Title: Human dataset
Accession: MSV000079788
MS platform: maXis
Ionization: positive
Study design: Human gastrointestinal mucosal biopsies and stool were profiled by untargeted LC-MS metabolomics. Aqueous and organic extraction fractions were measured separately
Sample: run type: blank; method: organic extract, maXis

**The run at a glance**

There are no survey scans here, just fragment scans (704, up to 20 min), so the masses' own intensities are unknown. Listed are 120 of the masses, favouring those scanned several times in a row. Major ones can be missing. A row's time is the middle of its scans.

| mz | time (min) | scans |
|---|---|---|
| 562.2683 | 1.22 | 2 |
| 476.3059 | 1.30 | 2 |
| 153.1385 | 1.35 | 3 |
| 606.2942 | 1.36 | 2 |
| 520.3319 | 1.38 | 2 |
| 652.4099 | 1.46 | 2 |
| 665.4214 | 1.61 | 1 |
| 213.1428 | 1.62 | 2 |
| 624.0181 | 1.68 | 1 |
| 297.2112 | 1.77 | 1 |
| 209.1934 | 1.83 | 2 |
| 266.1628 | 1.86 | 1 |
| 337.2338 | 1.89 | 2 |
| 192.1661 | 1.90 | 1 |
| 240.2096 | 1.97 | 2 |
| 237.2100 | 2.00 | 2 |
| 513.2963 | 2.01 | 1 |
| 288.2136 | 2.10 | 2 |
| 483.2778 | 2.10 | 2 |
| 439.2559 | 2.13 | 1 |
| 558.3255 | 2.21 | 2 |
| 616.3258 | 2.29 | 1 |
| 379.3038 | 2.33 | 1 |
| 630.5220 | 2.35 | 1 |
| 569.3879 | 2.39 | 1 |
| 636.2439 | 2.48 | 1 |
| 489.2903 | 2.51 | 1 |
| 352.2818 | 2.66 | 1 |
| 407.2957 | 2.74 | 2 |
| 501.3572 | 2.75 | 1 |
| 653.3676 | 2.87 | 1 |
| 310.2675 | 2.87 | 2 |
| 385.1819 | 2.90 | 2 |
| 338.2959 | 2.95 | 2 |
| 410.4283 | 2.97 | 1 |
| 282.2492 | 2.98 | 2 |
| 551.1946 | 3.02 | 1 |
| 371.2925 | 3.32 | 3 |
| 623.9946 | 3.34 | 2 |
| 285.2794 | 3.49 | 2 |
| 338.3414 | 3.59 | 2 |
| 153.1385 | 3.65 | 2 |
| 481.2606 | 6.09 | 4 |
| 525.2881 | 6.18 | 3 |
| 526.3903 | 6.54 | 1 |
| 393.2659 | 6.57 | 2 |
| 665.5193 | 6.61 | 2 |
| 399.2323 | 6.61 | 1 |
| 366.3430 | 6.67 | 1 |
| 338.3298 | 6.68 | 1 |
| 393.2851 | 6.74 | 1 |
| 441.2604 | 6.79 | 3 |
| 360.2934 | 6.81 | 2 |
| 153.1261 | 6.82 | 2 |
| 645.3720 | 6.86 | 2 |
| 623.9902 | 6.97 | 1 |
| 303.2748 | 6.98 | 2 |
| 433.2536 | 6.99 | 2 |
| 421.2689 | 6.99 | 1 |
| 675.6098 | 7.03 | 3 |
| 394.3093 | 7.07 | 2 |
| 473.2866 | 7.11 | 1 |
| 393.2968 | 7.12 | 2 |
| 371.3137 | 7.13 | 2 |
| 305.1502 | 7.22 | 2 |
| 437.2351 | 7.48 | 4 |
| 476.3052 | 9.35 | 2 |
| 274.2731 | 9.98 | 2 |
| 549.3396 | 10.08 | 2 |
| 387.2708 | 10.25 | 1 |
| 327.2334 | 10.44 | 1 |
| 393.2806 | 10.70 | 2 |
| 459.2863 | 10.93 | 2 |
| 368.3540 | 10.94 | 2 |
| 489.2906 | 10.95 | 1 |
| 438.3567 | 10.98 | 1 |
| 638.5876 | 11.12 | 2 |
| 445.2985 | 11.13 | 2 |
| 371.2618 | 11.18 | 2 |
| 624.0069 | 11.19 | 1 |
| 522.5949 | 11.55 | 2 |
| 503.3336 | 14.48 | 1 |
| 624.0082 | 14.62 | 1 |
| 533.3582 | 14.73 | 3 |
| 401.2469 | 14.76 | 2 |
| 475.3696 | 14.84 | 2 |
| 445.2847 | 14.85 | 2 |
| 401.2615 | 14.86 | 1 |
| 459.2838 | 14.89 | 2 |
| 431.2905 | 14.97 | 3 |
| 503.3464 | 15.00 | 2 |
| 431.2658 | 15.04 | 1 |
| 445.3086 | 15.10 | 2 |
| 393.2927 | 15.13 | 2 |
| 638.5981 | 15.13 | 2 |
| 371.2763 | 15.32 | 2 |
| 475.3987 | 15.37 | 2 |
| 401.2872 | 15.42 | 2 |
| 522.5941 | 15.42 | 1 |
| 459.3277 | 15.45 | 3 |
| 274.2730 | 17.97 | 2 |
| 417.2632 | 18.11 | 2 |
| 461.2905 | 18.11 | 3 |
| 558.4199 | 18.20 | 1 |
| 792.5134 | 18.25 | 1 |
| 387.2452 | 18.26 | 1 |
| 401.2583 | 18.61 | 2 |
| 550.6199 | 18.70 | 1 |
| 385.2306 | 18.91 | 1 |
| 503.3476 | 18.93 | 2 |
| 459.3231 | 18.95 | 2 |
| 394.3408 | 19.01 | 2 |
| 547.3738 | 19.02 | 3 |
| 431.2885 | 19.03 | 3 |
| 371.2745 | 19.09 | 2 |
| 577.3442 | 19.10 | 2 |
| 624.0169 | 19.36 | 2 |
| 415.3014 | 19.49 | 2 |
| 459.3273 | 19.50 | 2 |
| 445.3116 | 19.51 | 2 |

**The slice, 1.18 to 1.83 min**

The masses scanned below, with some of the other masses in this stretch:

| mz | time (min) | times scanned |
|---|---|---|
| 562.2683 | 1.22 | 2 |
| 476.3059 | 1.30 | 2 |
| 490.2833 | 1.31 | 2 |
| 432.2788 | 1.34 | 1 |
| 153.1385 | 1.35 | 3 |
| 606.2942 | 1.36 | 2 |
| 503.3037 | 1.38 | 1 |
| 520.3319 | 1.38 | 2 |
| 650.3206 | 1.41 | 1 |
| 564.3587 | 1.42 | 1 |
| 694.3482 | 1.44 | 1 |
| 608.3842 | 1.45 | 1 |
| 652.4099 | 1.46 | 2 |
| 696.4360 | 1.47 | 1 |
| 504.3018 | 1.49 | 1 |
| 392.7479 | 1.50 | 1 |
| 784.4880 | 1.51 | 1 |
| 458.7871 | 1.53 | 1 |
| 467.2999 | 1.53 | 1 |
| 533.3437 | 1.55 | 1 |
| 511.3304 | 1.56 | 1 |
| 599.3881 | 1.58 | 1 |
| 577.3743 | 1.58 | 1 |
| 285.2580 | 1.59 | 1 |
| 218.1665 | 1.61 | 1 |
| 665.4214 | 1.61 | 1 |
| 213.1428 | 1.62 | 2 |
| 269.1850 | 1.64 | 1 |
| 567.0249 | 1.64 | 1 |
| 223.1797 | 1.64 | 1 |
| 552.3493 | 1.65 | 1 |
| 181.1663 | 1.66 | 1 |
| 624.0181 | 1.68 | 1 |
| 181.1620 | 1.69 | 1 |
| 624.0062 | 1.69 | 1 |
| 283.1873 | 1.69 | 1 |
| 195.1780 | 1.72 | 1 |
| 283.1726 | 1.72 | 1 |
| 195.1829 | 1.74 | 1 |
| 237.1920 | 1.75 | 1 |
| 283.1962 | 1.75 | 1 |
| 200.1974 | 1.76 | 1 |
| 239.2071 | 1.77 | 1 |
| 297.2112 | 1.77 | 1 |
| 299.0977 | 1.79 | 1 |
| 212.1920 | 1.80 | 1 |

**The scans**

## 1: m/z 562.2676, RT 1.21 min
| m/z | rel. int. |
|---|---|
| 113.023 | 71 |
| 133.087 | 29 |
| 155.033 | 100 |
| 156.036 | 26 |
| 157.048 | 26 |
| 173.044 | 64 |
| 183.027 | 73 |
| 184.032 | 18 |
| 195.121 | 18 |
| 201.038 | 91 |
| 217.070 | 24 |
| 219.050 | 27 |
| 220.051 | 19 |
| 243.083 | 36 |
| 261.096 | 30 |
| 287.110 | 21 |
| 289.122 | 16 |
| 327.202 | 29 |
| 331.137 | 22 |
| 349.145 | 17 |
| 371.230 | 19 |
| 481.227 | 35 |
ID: Small ions: 113.023 C5H5O3+.

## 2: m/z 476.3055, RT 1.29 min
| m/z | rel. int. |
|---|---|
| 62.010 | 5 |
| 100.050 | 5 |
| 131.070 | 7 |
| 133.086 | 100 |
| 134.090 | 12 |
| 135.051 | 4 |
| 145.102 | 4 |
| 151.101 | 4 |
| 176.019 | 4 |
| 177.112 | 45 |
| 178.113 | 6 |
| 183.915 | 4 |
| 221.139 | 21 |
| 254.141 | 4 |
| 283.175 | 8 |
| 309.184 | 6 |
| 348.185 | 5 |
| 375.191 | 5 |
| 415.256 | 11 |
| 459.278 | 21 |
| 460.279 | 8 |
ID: [M+NH4]+ of C20H42O11, probably decaethylene glycol, OCCOCCOCCOCCOCCOCCOCCOCCOCCOCCO. Estimated probability 0.82. Likely class: Organooxygen compounds.
Possible structures for C20H42O11 [M+NH4]+ (probability):
  decaethylene glycol, OCCOCCOCCOCCOCCOCCOCCOCCOCCOCCO 0.82
  something else 0.18
Peak formulas, by exact mass:
  m/z 131.070 C6H11O3+
  m/z 133.086 C6H13O3+ from *CCOCCOCCO
  m/z 145.102 C11H13+
  m/z 176.019 C5H6NO6+
  m/z 177.112 C8H17O4+ from *CCOCCOCCOCCO
  m/z 221.139 C10H21O5+ from *CCOCCOCCOCCOCCO
  m/z 283.175 C12H27O7+ from *OCCOCCOCCOCCOCCOCCO
  m/z 459.278 C20H43O11+ (loss of NH3)

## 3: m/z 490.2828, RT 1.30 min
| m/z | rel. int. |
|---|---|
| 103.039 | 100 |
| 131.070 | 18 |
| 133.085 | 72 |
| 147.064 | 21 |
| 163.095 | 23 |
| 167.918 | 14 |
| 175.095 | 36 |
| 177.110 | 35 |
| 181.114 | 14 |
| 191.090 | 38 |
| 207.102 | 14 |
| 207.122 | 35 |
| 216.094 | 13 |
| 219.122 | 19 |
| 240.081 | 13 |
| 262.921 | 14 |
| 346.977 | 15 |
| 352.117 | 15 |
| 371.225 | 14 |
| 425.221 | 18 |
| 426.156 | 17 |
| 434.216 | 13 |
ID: Small ions: 103.039 C4H7O3+.

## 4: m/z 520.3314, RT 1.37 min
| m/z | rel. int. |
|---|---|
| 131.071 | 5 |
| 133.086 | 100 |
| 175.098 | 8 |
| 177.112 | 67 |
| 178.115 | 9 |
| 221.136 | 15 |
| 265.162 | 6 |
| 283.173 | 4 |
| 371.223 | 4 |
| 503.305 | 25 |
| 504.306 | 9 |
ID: [M+NH4]+ of C22H46O12; best candidate, uncertain: undecaethylene glycol, OCCOCCOCCOCCOCCOCCOCCOCCOCCOCCOCCO. The call may need more than this one scan. Estimated probability 0.51.
Possible structures for C22H46O12 [M+NH4]+ (probability):
  undecaethylene glycol, OCCOCCOCCOCCOCCOCCOCCOCCOCCOCCOCCO 0.51
  something else 0.49
Peak formulas, by exact mass:
  m/z 133.086 C6H13O3+
  m/z 177.112 C8H17O4+
  m/z 265.162 C12H25O6+
  m/z 283.173 C12H27O7+
  m/z 371.223 C16H35O9+
  m/z 503.305 C22H47O12+ (loss of NH3)

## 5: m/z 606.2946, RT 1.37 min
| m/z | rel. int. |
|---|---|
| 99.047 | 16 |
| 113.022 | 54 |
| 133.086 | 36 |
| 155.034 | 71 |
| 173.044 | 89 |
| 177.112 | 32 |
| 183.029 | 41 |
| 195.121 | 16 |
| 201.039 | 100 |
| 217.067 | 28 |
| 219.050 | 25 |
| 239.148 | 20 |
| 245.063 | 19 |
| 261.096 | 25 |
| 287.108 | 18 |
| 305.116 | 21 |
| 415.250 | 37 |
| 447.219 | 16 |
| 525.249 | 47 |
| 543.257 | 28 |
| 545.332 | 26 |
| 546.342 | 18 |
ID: No annotation.

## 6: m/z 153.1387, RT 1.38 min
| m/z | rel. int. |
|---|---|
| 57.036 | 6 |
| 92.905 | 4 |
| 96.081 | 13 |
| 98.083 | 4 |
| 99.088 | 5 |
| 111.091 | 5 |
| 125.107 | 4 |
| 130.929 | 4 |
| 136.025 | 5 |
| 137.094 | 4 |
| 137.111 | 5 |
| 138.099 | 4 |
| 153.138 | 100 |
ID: Ion formula C9H17N2+; adduct and structure open.

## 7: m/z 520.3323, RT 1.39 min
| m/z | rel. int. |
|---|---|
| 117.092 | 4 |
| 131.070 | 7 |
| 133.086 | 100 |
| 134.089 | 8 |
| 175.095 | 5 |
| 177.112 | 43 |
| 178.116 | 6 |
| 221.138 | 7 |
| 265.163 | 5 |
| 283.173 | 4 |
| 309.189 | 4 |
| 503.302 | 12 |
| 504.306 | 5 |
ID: Tentative composition C22H50NO12+. The call may need more than this one scan. Estimated probability 0.71.
Possible structures for C22H46O12 [M+NH4]+ (probability):
  undecaethylene glycol, OCCOCCOCCOCCOCCOCCOCCOCCOCCOCCOCCO 0.51
  something else 0.49
Peak formulas, by exact mass:
  m/z 131.070 C6H11O3+
  m/z 133.086 C6H13O3+
  m/z 175.095 C8H15O4+
  m/z 177.112 C8H17O4+
  m/z 221.138 C10H21O5+
  m/z 265.163 C12H25O6+
  m/z 283.173 C12H27O7+
  m/z 503.302 C22H47O12+ (loss of NH3)

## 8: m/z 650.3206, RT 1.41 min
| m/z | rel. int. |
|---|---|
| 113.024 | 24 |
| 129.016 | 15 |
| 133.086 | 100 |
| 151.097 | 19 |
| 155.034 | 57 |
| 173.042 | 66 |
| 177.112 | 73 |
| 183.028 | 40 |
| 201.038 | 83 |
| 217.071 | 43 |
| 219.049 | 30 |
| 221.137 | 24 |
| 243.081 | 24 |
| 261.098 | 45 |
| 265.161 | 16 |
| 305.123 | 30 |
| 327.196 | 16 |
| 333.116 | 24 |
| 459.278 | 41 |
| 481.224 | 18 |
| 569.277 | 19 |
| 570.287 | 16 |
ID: Formula candidates: C39H44N3O6+, score 0.09.

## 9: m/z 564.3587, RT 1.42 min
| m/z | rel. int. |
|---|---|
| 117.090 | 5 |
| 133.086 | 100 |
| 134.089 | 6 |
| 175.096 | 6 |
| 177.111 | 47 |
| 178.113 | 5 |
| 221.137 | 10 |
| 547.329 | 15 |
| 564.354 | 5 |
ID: [M+NH4]+ of C24H50O13, probably dodecaethylene glycol, OCCOCCOCCOCCOCCOCCOCCOCCOCCOCCOCCOCCO. Estimated probability 0.88. Likely class: Organooxygen compounds.
Possible structures for C24H50O13 [M+NH4]+ (probability):
  dodecaethylene glycol, OCCOCCOCCOCCOCCOCCOCCOCCOCCOCCOCCOCCO 0.88
  something else 0.12
Peak formulas, by exact mass:
  m/z 117.090 C6H13O2+
  m/z 133.086 C6H13O3+ from *CCOCCOCCO
  m/z 175.096 C8H15O4+
  m/z 177.111 C8H17O4+ from *CCOCCOCCOCCO
  m/z 221.137 C10H21O5+ from *CCOCCOCCOCCOCCO
  m/z 547.329 C24H51O13+ (loss of NH3)
  m/z 564.354 precursor

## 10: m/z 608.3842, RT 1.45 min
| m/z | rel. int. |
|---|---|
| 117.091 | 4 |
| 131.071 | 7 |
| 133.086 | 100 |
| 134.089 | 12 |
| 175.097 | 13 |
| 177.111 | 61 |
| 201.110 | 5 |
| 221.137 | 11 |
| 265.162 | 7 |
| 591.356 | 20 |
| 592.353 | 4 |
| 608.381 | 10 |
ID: [M+NH4]+ of C26H54O14, probably HO-PEG13-OH, OCCOCCOCCOCCOCCOCCOCCOCCOCCOCCOCCOCCOCCO. Estimated probability 0.73. Likely class: Organooxygen compounds.
Possible structures for C26H54O14 [M+NH4]+ (probability):
  HO-PEG13-OH, OCCOCCOCCOCCOCCOCCOCCOCCOCCOCCOCCOCCOCCO 0.73
  something else 0.27
Peak formulas, by exact mass:
  m/z 117.091 C6H13O2+
  m/z 131.071 C6H11O3+
  m/z 133.086 C6H13O3+ from *CCOCCOCCO
  m/z 175.097 C8H15O4+
  m/z 177.111 C8H17O4+ from *CCOCCOCCOCCO
  m/z 221.137 C10H21O5+ from *CCOCCOCCOCCOCCO
  m/z 265.162 C12H25O6+ from *CCOCCOCCOCCOCCOCCO
  m/z 591.356 C26H55O14+ (loss of NH3)
  m/z 592.353 C25H54NO14+ (loss of CH4)
  m/z 608.381 precursor

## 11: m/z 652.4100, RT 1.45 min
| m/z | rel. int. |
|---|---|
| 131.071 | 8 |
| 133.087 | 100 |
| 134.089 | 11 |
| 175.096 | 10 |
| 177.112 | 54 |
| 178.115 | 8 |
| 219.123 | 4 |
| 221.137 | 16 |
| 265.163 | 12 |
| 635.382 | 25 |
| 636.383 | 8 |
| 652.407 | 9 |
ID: [M+NH4]+ of C28H58O15, probably HO-PEG14-OH, OCCOCCOCCOCCOCCOCCOCCOCCOCCOCCOCCOCCOCCOCCO. Estimated probability 0.84. Likely class: Organooxygen compounds.
Possible structures for C28H58O15 [M+NH4]+ (probability):
  HO-PEG14-OH, OCCOCCOCCOCCOCCOCCOCCOCCOCCOCCOCCOCCOCCOCCO 0.84
  something else 0.16
Peak formulas, by exact mass:
  m/z 133.087 C6H13O3+ from *CCOCCOCCO
  m/z 175.096 C8H15O4+
  m/z 177.112 C8H17O4+ from *CCOCCOCCOCCO
  m/z 219.123 C10H19O5+
  m/z 221.137 C10H21O5+ from *CCOCCOCCOCCOCCO
  m/z 265.163 C12H25O6+ from *CCOCCOCCOCCOCCOCCO
  m/z 635.382 C28H59O15+ (loss of NH3)
  m/z 652.407 precursor

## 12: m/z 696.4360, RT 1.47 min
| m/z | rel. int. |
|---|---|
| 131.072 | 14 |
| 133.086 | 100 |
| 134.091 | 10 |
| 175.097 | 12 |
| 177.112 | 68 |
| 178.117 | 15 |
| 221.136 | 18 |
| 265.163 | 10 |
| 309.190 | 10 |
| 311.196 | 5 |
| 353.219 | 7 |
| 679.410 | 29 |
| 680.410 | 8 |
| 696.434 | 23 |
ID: [M+NH4]+ of C30H62O16; best candidate, uncertain: HO-PEG15-OH, OCCOCCOCCOCCOCCOCCOCCOCCOCCOCCOCCOCCOCCOCCOCCO. Estimated probability 0.69. Likely class: Organooxygen compounds.
Possible structures for C30H62O16 [M+NH4]+ (probability):
  HO-PEG15-OH, OCCOCCOCCOCCOCCOCCOCCOCCOCCOCCOCCOCCOCCOCCOCCO 0.69
  something else 0.31
Peak formulas, by exact mass:
  m/z 133.086 C6H13O3+
  m/z 175.097 C8H15O4+
  m/z 177.112 C8H17O4+
  m/z 221.136 C10H21O5+
  m/z 265.163 C12H25O6+
  m/z 309.190 C14H29O7+
  m/z 679.410 C30H63O16+ (loss of NH3)
  m/z 680.410 C29H62NO16+ (loss of CH4)
  m/z 696.434 precursor

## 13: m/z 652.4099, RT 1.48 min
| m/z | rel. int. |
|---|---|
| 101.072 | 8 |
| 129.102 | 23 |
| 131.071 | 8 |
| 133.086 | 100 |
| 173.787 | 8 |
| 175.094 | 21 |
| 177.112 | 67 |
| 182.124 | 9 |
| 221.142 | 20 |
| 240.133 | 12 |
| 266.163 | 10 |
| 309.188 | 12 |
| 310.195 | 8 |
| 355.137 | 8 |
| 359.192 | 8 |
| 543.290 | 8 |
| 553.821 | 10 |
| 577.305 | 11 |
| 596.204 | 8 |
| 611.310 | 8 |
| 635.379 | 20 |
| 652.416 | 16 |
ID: [M+NH4]+ of C28H58O15, probably HO-PEG14-OH, OCCOCCOCCOCCOCCOCCOCCOCCOCCOCCOCCOCCOCCOCCO. Estimated probability 0.83. Likely class: Organooxygen compounds.
Possible structures for C28H58O15 [M+NH4]+ (probability):
  HO-PEG14-OH, OCCOCCOCCOCCOCCOCCOCCOCCOCCOCCOCCOCCOCCOCCO 0.83
  something else 0.17
Peak formulas, by exact mass:
  m/z 131.071 C6H11O3+
  m/z 133.086 C6H13O3+ from *CCOCCOCCO
  m/z 177.112 C8H17O4+ from *CCOCCOCCOCCO
  m/z 309.188 C14H29O7+ from *CCOCCOCCOCCOCCOCCOCCO
  m/z 355.137 C17H23O8+
  m/z 359.192 C14H31O10+
  m/z 635.379 C28H59O15+ (loss of NH3)
  m/z 652.416 precursor

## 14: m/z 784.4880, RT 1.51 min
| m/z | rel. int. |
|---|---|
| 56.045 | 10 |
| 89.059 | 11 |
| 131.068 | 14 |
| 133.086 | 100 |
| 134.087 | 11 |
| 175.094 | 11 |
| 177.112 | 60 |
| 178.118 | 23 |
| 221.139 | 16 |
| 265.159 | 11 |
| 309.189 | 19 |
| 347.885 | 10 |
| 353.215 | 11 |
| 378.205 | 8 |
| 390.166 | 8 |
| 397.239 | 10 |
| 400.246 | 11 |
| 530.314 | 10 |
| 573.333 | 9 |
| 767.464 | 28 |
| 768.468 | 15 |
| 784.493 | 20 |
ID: [M+NH4]+ of C34H70O18, probably HO-PEG17-OH, OCCOCCOCCOCCOCCOCCOCCOCCOCCOCCOCCOCCOCCOCCOCCOCCOCCO. Estimated probability 0.83. Likely class: Organooxygen compounds.
Possible structures for C34H70O18 [M+NH4]+ (probability):
  HO-PEG17-OH, OCCOCCOCCOCCOCCOCCOCCOCCOCCOCCOCCOCCOCCOCCOCCOCCOCCO 0.83
  something else 0.17
Peak formulas, by exact mass:
  m/z 89.059 C4H9O2+ from *CCOCCO
  m/z 133.086 C6H13O3+ from *CCOCCOCCO
  m/z 177.112 C8H17O4+ from *CCOCCOCCOCCO
  m/z 221.139 C10H21O5+ from *CCOCCOCCOCCOCCO
  m/z 265.159 C19H21O+
  m/z 309.189 C14H29O7+ from *CCOCCOCCOCCOCCOCCOCCO
  m/z 353.215 C16H33O8+ from *CCOCCOCCOCCOCCOCCOCCOCCO
  m/z 378.205 C24H28NO3+
  m/z 400.246 C24H34NO4+
  m/z 767.464 C34H71O18+ (loss of NH3)
  m/z 784.493 precursor

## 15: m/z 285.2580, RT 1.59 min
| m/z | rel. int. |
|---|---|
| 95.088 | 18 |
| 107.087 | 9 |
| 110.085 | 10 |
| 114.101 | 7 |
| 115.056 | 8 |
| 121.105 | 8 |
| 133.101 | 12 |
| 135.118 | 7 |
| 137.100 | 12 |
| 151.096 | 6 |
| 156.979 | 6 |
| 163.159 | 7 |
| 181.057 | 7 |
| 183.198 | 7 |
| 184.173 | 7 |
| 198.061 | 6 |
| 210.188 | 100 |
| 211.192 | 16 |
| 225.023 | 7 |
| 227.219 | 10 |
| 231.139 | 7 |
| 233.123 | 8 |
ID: Small ions: 135.118 C10H15+, 133.101 C10H13+.

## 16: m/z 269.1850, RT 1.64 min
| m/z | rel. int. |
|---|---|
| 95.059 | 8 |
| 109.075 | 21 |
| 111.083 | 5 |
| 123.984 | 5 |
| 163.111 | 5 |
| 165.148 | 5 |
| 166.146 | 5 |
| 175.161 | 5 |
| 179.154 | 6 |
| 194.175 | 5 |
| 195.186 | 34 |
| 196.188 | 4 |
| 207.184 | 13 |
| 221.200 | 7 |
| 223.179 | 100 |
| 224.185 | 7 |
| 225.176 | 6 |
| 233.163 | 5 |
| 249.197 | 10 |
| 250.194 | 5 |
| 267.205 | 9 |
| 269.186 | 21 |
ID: Tentative composition C14H25N2O3+. Estimated probability 0.61.
Peak formulas, by exact mass:
  m/z 95.059 C5H7N2+
  m/z 109.075 C6H9N2+
  m/z 163.111 C11H15O+
  m/z 179.154 C11H19N2+ (loss of C3H6O3)
  m/z 195.186 C12H23N2+ (loss of C2H2O3)
  m/z 207.184 C13H23N2+ (loss of CH2O3)
  m/z 223.179 C13H23N2O+ (loss of CH2O2)
  m/z 233.163 C14H21N2O+ (loss of 2 H2O)
  m/z 269.186 precursor

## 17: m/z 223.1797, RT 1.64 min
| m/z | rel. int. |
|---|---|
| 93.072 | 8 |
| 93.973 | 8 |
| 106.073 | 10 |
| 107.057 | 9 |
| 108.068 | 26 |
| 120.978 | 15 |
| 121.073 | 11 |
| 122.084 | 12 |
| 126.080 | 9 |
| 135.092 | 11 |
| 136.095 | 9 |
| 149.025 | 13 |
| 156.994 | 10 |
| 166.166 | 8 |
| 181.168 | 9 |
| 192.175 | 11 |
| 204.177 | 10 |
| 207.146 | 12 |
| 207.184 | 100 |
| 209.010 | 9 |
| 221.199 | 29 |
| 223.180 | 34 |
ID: Formula candidates: C13H23N2O+, score 0.29.

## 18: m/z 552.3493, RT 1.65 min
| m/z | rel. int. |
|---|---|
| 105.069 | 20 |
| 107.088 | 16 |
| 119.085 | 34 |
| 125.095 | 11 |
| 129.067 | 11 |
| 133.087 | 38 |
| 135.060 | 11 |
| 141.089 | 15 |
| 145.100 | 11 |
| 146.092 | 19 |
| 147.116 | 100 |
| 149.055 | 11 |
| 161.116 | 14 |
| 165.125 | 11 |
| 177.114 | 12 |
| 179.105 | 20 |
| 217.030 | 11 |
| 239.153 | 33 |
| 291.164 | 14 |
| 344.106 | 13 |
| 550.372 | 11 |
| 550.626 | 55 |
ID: Small ions: 147.116 C11H15+, 119.085 C9H11+.

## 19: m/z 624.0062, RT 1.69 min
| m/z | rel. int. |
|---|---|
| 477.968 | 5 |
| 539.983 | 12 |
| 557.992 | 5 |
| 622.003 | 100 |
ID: Reads as inorganic or metal-containing ion. Estimated probability 0.80.

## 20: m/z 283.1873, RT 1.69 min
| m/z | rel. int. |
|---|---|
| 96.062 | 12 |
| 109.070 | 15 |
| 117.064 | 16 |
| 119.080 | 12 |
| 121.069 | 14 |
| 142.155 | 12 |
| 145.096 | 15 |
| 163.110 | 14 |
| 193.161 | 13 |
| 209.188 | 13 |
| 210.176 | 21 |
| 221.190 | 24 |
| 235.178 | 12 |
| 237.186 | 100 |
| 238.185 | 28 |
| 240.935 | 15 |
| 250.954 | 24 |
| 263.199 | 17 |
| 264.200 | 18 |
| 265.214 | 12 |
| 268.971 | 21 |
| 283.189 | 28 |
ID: Losses from the precursor: C2H2O3 to 209.188.

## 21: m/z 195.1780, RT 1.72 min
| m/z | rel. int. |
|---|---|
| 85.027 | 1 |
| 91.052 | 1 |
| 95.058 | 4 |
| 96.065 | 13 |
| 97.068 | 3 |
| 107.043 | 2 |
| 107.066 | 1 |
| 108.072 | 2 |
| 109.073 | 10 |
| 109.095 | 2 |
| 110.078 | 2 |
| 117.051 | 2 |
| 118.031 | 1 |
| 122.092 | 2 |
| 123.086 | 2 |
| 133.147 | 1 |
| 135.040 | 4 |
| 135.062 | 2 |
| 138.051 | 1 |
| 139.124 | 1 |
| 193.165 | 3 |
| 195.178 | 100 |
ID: No annotation.

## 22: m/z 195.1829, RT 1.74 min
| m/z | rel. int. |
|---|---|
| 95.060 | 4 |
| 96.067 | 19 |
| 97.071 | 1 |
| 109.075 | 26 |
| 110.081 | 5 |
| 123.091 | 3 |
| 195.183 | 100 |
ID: No annotation.

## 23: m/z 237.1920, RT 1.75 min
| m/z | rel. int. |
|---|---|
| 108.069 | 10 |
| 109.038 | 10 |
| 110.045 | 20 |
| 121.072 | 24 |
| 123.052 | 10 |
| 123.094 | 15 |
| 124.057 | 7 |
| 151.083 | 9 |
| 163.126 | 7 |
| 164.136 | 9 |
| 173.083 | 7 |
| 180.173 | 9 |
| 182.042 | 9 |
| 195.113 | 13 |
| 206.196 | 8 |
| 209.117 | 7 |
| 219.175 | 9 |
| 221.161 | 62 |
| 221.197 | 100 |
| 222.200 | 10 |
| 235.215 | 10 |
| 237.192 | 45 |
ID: No confident match or formula.

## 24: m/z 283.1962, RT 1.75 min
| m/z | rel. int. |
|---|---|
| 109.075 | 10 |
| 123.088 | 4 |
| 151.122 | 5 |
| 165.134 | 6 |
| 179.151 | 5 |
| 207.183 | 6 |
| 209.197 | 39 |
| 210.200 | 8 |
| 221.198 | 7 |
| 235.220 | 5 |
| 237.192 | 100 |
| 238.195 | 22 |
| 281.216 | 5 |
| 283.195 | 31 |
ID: Losses from the precursor: CH2O2 to 237.192, C2H2O3 to 209.197.

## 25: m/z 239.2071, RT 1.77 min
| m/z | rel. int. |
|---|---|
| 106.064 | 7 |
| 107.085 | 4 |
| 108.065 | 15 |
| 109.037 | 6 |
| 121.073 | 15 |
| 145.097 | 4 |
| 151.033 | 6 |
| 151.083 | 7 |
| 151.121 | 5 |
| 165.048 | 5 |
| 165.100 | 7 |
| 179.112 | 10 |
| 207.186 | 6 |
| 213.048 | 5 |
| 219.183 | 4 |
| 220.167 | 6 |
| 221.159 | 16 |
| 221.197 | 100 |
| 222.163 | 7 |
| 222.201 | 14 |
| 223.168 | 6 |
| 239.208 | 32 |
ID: Losses from the precursor: H2O to 221.197. Small ions: 108.065 C3H10NO3+.

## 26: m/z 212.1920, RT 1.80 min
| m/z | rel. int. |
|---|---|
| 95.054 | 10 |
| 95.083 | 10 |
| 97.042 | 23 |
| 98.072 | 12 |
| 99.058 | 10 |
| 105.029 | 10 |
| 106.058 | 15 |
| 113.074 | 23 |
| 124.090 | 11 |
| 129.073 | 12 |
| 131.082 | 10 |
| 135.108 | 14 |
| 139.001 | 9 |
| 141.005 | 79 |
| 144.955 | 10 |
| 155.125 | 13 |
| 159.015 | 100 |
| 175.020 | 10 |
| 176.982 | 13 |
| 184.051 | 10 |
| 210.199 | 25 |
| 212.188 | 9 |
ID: No annotation.

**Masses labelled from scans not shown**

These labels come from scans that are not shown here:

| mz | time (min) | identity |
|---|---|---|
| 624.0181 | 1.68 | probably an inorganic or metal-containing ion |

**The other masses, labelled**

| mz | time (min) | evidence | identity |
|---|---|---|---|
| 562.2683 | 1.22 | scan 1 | no label |
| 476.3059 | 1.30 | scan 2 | likely decaethylene glycol, C20H42O11 [M+NH4]+, usually a lab contaminant |
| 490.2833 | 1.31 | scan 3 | no label |
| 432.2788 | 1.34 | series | probably a PEG-type polymer or detergent, in a series with steps of C2H4O |
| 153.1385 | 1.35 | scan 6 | probably C9H17N2+ |
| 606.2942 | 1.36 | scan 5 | no label |
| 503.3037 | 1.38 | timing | probably [M+H]+ of the molecule that gives 520.3319 (tentatively undecaethylene glycol), usually a lab contaminant |
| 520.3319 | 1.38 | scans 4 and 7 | tentatively undecaethylene glycol, C22H46O12 [M+NH4]+, usually a lab contaminant |
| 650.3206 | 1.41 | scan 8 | no label |
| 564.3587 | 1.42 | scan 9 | likely dodecaethylene glycol, C24H50O13 [M+NH4]+, usually a lab contaminant |
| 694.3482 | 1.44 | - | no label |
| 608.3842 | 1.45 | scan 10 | likely HO-PEG13-OH, C26H54O14 [M+NH4]+, usually a lab contaminant |
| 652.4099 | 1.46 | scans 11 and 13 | likely HO-PEG14-OH, C28H58O15 [M+NH4]+, usually a lab contaminant |
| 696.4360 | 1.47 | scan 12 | tentatively HO-PEG15-OH, C30H62O16 [M+NH4]+, usually a lab contaminant |
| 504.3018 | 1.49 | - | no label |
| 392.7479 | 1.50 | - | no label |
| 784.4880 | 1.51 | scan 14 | likely HO-PEG17-OH, C34H70O18 [M+NH4]+, usually a lab contaminant |
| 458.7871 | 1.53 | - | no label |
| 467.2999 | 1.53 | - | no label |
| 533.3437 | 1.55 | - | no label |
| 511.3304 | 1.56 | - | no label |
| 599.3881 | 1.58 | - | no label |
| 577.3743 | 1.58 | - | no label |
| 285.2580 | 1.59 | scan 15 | no label |
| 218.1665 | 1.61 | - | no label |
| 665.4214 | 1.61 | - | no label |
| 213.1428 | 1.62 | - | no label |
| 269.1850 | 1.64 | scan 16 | tentatively C14H25N2O3+ |
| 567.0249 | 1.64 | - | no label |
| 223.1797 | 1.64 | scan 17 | no label |
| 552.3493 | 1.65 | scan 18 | no label |
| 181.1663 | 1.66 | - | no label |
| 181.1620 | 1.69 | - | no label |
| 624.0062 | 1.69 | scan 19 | probably an inorganic or metal-containing ion |
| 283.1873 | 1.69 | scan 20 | no label |
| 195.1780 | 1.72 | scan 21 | no label |
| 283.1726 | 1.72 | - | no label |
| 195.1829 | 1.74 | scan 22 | no label |
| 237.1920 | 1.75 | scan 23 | no label |
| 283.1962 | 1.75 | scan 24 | no label |
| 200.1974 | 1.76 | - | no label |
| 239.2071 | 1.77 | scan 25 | no label |
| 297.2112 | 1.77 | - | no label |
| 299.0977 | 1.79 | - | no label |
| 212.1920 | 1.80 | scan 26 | no label |

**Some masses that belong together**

- At 1.38 min, 2 masses probably come from one molecule, tentatively undecaethylene glycol (C22H46O12), usually a lab contaminant: 520.3319 [M+NH4]+ and 503.3037 [M+H]+.